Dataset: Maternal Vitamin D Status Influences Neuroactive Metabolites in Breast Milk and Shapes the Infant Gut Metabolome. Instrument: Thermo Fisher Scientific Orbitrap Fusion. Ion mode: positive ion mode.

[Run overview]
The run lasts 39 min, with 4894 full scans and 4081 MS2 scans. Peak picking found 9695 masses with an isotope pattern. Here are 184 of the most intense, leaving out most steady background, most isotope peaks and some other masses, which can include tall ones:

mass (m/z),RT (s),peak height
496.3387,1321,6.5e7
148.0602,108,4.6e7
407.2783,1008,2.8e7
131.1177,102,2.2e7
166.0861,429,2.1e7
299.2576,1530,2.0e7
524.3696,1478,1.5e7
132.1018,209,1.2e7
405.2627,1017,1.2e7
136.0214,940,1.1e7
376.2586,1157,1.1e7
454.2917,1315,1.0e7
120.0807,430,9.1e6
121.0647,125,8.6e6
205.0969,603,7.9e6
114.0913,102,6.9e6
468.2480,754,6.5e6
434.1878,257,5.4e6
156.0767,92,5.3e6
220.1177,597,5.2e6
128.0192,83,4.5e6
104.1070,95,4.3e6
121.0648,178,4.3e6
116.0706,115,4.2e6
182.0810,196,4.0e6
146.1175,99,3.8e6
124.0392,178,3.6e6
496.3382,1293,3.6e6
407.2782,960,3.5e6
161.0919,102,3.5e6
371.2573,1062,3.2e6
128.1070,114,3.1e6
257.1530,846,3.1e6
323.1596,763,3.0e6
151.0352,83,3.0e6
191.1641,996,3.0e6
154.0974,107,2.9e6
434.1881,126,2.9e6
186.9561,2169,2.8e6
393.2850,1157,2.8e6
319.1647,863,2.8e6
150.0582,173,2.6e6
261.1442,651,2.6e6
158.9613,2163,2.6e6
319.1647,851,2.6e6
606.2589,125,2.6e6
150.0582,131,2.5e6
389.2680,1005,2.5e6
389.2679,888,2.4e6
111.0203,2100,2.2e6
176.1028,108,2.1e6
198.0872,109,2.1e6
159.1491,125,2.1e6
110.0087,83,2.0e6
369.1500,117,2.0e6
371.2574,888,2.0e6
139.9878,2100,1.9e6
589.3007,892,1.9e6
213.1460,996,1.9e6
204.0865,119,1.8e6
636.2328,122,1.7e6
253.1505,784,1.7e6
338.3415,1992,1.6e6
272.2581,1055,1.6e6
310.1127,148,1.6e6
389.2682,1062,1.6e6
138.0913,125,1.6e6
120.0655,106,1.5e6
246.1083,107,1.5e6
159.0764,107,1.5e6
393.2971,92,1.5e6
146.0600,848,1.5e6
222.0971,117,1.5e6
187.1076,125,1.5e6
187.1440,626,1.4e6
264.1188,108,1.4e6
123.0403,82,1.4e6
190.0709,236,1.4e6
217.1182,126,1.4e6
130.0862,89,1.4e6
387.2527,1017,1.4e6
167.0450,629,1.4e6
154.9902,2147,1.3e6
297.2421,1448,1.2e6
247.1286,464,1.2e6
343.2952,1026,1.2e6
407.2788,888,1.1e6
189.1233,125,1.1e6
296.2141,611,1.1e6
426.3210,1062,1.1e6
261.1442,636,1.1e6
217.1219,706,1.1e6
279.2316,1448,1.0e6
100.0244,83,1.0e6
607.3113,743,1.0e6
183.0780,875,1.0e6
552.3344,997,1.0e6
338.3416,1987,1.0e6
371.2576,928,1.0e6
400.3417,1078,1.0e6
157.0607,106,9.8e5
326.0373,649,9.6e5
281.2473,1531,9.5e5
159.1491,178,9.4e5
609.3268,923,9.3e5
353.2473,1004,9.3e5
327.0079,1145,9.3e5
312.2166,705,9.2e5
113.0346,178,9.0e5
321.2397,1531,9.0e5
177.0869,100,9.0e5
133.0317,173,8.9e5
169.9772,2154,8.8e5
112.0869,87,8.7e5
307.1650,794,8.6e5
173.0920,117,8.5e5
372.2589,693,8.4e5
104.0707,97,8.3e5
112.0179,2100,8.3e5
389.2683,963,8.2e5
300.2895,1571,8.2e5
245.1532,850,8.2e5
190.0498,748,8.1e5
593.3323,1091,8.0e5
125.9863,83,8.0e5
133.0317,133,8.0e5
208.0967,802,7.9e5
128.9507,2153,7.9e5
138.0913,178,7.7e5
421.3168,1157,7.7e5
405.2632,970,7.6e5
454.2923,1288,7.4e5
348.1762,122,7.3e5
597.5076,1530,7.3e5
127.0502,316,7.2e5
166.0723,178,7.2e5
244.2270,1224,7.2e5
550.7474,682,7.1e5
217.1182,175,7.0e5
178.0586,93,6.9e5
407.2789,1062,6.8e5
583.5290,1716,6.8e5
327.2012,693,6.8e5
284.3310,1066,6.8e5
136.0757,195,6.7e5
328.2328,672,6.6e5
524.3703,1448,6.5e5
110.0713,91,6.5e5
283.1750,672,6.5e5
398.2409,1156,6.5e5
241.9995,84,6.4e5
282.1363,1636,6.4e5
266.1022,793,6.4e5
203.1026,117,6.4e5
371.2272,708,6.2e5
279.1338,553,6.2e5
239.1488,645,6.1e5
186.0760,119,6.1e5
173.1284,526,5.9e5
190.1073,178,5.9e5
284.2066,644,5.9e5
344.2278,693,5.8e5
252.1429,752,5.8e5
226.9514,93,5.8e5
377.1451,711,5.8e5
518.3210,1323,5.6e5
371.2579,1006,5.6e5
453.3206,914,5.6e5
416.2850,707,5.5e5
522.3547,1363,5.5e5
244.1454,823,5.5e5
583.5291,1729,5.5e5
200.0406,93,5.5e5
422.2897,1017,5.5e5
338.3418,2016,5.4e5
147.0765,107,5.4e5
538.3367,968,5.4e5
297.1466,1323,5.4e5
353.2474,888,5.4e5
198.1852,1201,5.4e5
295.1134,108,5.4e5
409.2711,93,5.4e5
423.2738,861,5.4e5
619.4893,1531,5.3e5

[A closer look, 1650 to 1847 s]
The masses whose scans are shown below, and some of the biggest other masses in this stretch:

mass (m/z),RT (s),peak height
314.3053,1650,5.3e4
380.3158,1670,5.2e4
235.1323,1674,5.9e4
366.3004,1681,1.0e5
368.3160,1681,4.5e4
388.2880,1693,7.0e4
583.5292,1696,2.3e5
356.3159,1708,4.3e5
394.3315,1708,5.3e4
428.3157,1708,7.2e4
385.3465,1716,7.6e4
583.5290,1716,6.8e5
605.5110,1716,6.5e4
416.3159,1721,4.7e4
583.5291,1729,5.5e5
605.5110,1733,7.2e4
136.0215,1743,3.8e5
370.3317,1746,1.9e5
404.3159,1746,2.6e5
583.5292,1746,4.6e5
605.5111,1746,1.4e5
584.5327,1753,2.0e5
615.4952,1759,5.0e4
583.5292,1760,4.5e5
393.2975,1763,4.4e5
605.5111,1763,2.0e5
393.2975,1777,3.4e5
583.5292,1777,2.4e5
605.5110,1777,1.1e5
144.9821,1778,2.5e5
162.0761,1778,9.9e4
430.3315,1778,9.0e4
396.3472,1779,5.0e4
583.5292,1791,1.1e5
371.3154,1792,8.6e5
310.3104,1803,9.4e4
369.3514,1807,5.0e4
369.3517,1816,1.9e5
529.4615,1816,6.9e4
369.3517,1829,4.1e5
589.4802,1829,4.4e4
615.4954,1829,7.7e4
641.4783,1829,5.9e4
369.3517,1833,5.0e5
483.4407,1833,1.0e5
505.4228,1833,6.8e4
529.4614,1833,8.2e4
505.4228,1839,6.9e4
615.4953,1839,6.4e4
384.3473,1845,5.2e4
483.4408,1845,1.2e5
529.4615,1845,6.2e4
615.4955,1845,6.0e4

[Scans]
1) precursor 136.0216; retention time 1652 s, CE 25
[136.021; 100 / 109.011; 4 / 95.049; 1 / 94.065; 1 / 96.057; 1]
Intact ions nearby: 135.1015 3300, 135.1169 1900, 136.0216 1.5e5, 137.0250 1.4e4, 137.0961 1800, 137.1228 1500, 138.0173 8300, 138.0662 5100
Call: Ion formula C7H6NS+; adduct and structure open.
Annotated peaks: m/z 136.021 precursor | m/z 109.011 C6H5S+ loss of HCN

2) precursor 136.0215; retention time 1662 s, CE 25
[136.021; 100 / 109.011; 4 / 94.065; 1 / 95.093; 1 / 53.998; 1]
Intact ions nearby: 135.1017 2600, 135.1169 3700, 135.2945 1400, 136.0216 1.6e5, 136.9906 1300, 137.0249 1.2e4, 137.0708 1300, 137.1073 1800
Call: Ion formula probably C7H6NS+.
Annotated peaks: m/z 136.021 precursor | m/z 109.011 C6H5S+ loss of HCN

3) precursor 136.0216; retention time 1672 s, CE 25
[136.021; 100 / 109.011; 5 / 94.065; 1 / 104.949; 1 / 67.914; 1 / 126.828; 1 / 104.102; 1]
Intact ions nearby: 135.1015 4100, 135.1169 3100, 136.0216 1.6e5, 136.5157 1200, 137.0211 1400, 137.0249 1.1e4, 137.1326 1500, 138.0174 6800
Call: Ion formula C7H6NS+; adduct and structure open.
Annotated peaks: m/z 136.021 precursor | m/z 109.011 C6H5S+ loss of HCN

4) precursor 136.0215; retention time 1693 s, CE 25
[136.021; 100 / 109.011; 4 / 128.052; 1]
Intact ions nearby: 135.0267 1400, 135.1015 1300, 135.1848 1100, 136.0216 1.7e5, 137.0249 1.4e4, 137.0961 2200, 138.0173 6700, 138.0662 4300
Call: Ion formula C7H6NS+; adduct and structure open. This scan alone may not settle the call.
Annotated peaks: m/z 136.021 precursor | m/z 109.011 C6H5S+ loss of HCN

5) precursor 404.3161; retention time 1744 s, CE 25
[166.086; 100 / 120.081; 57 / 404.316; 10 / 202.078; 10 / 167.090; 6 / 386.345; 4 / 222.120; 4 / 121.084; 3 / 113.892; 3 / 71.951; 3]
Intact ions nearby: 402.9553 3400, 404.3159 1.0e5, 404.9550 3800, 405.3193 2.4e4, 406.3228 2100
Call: [M+H]+ of C25H41NO3; probably Phe-C16:0, CCCCCCCCCCCCCCCC(=O)NC(Cc1ccccc1)C(=O)O or a near isomer.
Annotated peaks: m/z 404.316 precursor | m/z 166.086 C9H12NO2+ | m/z 120.081 C8H10N+

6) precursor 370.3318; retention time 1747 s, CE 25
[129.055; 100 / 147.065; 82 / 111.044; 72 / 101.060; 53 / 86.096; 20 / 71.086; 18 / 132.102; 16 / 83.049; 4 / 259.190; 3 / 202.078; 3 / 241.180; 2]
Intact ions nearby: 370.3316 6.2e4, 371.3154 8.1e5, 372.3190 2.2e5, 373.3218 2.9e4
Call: Ion formula C22H44NO3+; adduct and structure open.
Annotated peaks: m/z 132.102 C6H14NO2+ | m/z 129.055 C6H9O3+ | m/z 111.044 C6H7O2+ | m/z 101.060 C5H9O2+ | m/z 86.096 C5H12N+ | m/z 71.086 C5H11+

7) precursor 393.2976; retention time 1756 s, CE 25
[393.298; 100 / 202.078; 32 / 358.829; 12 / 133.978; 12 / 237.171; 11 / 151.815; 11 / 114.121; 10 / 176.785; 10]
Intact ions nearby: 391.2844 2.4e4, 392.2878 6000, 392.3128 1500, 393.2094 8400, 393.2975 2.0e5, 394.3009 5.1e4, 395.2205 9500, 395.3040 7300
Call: Ion formula C22H42NaO4+; adduct and structure open. Another ion of the same compound would help confirm this.

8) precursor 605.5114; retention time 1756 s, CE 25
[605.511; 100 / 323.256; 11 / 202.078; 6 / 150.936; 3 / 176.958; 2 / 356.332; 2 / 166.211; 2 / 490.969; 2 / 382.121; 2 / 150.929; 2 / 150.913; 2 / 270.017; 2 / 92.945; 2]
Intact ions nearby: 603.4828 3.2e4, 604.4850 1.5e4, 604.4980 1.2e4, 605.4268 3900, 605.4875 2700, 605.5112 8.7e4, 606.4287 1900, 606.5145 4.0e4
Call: Ion formula C36H70NaO5+; adduct and structure open. Another ion of the same compound would help confirm this.

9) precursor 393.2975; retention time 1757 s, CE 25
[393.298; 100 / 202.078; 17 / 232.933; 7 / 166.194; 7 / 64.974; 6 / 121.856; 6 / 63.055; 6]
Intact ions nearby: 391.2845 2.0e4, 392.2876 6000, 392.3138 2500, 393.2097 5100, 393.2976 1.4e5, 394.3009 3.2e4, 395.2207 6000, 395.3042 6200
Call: Ion formula C22H42NaO4+; adduct and structure open. Another ion of the same compound would help confirm this.

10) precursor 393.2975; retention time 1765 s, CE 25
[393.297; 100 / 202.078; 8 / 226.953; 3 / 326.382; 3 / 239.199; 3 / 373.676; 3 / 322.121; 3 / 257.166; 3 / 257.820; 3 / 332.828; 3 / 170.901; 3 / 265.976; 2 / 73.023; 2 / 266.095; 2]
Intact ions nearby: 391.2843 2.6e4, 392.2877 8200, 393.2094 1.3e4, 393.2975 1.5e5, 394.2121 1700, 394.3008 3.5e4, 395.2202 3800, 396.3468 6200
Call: Ion formula C22H42NaO4+; adduct and structure open. Another ion of the same compound would help confirm this.

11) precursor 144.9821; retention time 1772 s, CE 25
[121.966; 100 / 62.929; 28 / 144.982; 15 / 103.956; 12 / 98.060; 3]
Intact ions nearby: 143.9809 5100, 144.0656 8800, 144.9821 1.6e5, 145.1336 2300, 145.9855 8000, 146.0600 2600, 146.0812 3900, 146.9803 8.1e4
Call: Reads as inorganic or metal-containing ion.

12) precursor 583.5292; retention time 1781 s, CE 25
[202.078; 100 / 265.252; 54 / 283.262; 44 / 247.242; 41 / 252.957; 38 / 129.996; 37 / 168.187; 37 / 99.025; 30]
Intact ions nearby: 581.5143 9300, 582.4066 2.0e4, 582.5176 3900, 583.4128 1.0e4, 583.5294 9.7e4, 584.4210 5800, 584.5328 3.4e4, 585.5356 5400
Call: Ion formula probably C36H71O5+.

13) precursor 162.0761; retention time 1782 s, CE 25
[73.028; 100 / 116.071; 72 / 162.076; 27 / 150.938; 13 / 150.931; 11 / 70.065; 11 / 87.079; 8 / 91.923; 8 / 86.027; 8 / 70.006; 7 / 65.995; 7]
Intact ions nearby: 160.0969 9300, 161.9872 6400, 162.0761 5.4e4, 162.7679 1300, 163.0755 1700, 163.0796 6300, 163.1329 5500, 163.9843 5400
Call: Ion formula C6H12NO4+; adduct and structure open.
Annotated peaks: m/z 162.076 precursor | m/z 116.071 C5H10NO2+ loss of CH2O2 | m/z 87.079 C5H11O+ loss of CHNO3 | m/z 73.028 C3H5O2+ loss of C3H7NO2 | m/z 70.065 C4H8N+ loss of C2H4O4

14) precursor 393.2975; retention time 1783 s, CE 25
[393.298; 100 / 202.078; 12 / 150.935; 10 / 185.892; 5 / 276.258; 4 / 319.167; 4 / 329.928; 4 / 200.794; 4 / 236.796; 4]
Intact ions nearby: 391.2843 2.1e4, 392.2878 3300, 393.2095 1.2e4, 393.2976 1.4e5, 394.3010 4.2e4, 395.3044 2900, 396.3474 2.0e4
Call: Ion formula C22H42NaO4+; adduct and structure open. Another ion of the same compound would help confirm this.

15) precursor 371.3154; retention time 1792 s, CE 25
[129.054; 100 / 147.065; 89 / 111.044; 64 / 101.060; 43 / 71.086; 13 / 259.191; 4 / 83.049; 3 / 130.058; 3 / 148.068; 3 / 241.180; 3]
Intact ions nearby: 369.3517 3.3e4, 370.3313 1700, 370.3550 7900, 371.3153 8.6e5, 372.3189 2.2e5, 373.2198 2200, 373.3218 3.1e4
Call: Di(2-ethylhexyl) adipate, C22H42O4, [M+H]+, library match (level 2). SMILES CCCCC(CC)COC(=O)CCCCC(=O)OCC(CC)CCCC No standard was run, so an isomer is possible.
Annotated peaks: m/z 259.191 C14H27O4+ (piece *OC(=O)CCCCC(=O)OCC(CC)CCCC) | m/z 241.180 C14H25O3+ (piece *C(=O)CCCCC(=O)OCC(CC)CCCC) | m/z 147.065 C6H11O4+ | m/z 129.054 C6H9O3+ | m/z 111.044 C6H7O2+ | m/z 101.060 C5H9O2+ | m/z 83.049 C5H7O+ | m/z 71.086 C5H11+

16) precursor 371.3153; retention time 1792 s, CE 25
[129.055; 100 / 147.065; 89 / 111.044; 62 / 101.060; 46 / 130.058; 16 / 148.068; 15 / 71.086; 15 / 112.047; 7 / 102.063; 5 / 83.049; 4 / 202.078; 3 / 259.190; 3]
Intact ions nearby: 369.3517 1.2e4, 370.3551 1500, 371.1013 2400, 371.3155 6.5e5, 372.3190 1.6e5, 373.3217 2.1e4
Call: Formula C22H42O4, ion [M+H]+. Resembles Di(2-ethylhexyl) adipate (CCCCC(CC)COC(=O)CCCCC(=O)OCC(CC)CCCC) but not peak for peak; possibly an isomer.
Annotated peaks: m/z 259.190 C14H27O4+ | m/z 147.065 C6H11O4+ | m/z 129.055 C6H9O3+ | m/z 111.044 C6H7O2+ | m/z 101.060 C5H9O2+ | m/z 83.049 C5H7O+ | m/z 71.086 C5H11+

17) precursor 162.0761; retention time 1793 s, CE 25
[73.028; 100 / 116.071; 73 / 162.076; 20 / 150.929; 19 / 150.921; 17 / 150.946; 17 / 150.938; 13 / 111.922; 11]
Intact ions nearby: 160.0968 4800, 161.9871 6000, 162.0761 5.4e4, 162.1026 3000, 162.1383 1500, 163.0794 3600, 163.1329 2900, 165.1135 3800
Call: Ion formula C6H12NO4+; adduct and structure open. Class: Carboxylic acids and derivatives.
Annotated peaks: m/z 162.076 precursor | m/z 116.071 C5H10NO2+ loss of CH2O2 | m/z 73.028 C3H5O2+ loss of C3H7NO2

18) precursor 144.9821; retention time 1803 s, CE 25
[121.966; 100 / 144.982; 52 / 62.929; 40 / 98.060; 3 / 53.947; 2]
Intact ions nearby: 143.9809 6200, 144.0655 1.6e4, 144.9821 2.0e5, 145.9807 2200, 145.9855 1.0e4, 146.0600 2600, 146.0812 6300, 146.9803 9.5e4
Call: Reads as inorganic or metal-containing ion.

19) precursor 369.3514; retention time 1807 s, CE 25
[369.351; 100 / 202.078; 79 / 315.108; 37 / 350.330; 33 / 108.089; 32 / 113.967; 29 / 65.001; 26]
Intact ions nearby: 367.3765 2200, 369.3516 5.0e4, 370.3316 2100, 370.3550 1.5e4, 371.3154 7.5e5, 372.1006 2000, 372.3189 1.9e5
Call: Ion formula C27H45+; adduct and structure open. This scan alone may not settle the call.

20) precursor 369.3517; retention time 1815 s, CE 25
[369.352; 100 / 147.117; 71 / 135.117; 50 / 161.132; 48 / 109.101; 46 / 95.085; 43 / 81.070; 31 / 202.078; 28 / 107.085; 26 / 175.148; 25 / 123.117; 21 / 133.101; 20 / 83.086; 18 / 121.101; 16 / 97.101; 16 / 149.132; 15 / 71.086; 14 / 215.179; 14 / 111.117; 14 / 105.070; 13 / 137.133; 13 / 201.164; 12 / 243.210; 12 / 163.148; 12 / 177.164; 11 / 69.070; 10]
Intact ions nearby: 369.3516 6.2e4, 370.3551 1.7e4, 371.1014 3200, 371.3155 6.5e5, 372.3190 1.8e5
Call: Ion formula C27H45+; adduct and structure open.
Annotated peaks: m/z 369.352 precursor | m/z 243.210 C18H27+ | m/z 215.179 C16H23+ | m/z 201.164 C15H21+ | m/z 177.164 C13H21+ | m/z 175.148 C13H19+ | m/z 163.148 C12H19+ | m/z 161.132 C12H17+ | m/z 149.132 C11H17+ | m/z 147.117 C11H15+ | m/z 137.133 C10H17+ | m/z 135.117 C10H15+ | m/z 133.101 C10H13+ | m/z 123.117 C9H15+ | m/z 121.101 C9H13+ | m/z 111.117 C8H15+ | m/z 109.101 C8H13+ | m/z 107.085 C8H11+ | m/z 105.070 C8H9+ | m/z 97.101 C7H13+ | m/z 95.085 C7H11+ | m/z 83.086 C6H11+ | m/z 81.070 C6H9+ | m/z 71.086 C5H11+ | m/z 69.070 C5H9+

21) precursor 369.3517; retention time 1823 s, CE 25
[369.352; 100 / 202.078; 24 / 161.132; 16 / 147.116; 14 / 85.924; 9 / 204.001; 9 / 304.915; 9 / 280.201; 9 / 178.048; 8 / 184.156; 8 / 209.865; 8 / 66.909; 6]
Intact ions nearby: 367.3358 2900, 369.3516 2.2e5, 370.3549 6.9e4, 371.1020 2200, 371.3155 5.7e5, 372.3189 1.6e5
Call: Ion formula C27H45+; adduct and structure open. This scan alone may not settle the call.

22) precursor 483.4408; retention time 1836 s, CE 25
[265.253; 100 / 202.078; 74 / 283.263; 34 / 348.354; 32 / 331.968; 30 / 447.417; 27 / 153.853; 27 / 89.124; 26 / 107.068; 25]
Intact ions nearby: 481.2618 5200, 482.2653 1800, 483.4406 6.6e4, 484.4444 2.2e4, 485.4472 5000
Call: Ion formula probably C30H59O4+.

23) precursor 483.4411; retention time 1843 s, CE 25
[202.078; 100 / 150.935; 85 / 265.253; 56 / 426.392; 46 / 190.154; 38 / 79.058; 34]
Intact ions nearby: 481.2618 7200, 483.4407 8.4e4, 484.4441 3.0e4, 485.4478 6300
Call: Ion formula probably C30H59O4+. This scan alone may not settle the call. Much of the strong signal is not assigned to this ion.

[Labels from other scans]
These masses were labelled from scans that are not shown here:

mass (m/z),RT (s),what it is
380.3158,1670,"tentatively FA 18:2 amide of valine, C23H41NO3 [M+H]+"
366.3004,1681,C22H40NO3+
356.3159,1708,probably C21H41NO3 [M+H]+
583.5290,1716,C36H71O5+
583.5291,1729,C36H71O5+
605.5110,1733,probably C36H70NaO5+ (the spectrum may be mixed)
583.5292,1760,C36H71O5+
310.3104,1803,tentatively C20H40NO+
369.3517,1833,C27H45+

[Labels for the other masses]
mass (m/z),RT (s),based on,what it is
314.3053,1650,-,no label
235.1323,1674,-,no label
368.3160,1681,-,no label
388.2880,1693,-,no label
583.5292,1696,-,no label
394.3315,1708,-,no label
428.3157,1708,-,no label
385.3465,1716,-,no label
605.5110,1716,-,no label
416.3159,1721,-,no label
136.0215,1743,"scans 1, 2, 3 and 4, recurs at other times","C7H6NS+ (perhaps background, or a peak's tail)"
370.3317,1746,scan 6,C22H44NO3+
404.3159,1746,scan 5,"likely Phe-C16:0 or an isomer, C25H41NO3 [M+H]+"
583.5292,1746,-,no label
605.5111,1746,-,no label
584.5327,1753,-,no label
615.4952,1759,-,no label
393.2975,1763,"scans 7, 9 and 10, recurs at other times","probably C22H42NaO4+ (perhaps background, or a peak's tail)"
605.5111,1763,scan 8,probably C36H70NaO5+
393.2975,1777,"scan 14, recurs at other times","probably C22H42NaO4+ (perhaps background, or a peak's tail)"
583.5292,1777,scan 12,tentatively C36H71O5+
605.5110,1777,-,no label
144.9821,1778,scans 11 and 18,probably an inorganic or metal-containing ion
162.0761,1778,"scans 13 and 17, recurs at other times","C6H12NO4+ (perhaps background, or a peak's tail)"
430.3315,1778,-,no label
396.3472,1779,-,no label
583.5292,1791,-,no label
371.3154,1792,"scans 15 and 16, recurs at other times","putatively Di(2-ethylhexyl) adipate, C22H42O4 [M+H]+, usually a lab contaminant (perhaps background, or a peak's tail)"
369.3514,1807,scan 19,probably C27H45+
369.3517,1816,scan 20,C27H45+
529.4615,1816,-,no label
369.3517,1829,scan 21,probably C27H45+
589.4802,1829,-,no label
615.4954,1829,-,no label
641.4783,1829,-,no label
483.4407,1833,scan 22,tentatively C30H59O4+
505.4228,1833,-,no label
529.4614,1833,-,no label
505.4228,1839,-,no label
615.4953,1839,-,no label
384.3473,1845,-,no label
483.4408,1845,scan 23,tentatively C30H59O4+ (the spectrum may be mixed)
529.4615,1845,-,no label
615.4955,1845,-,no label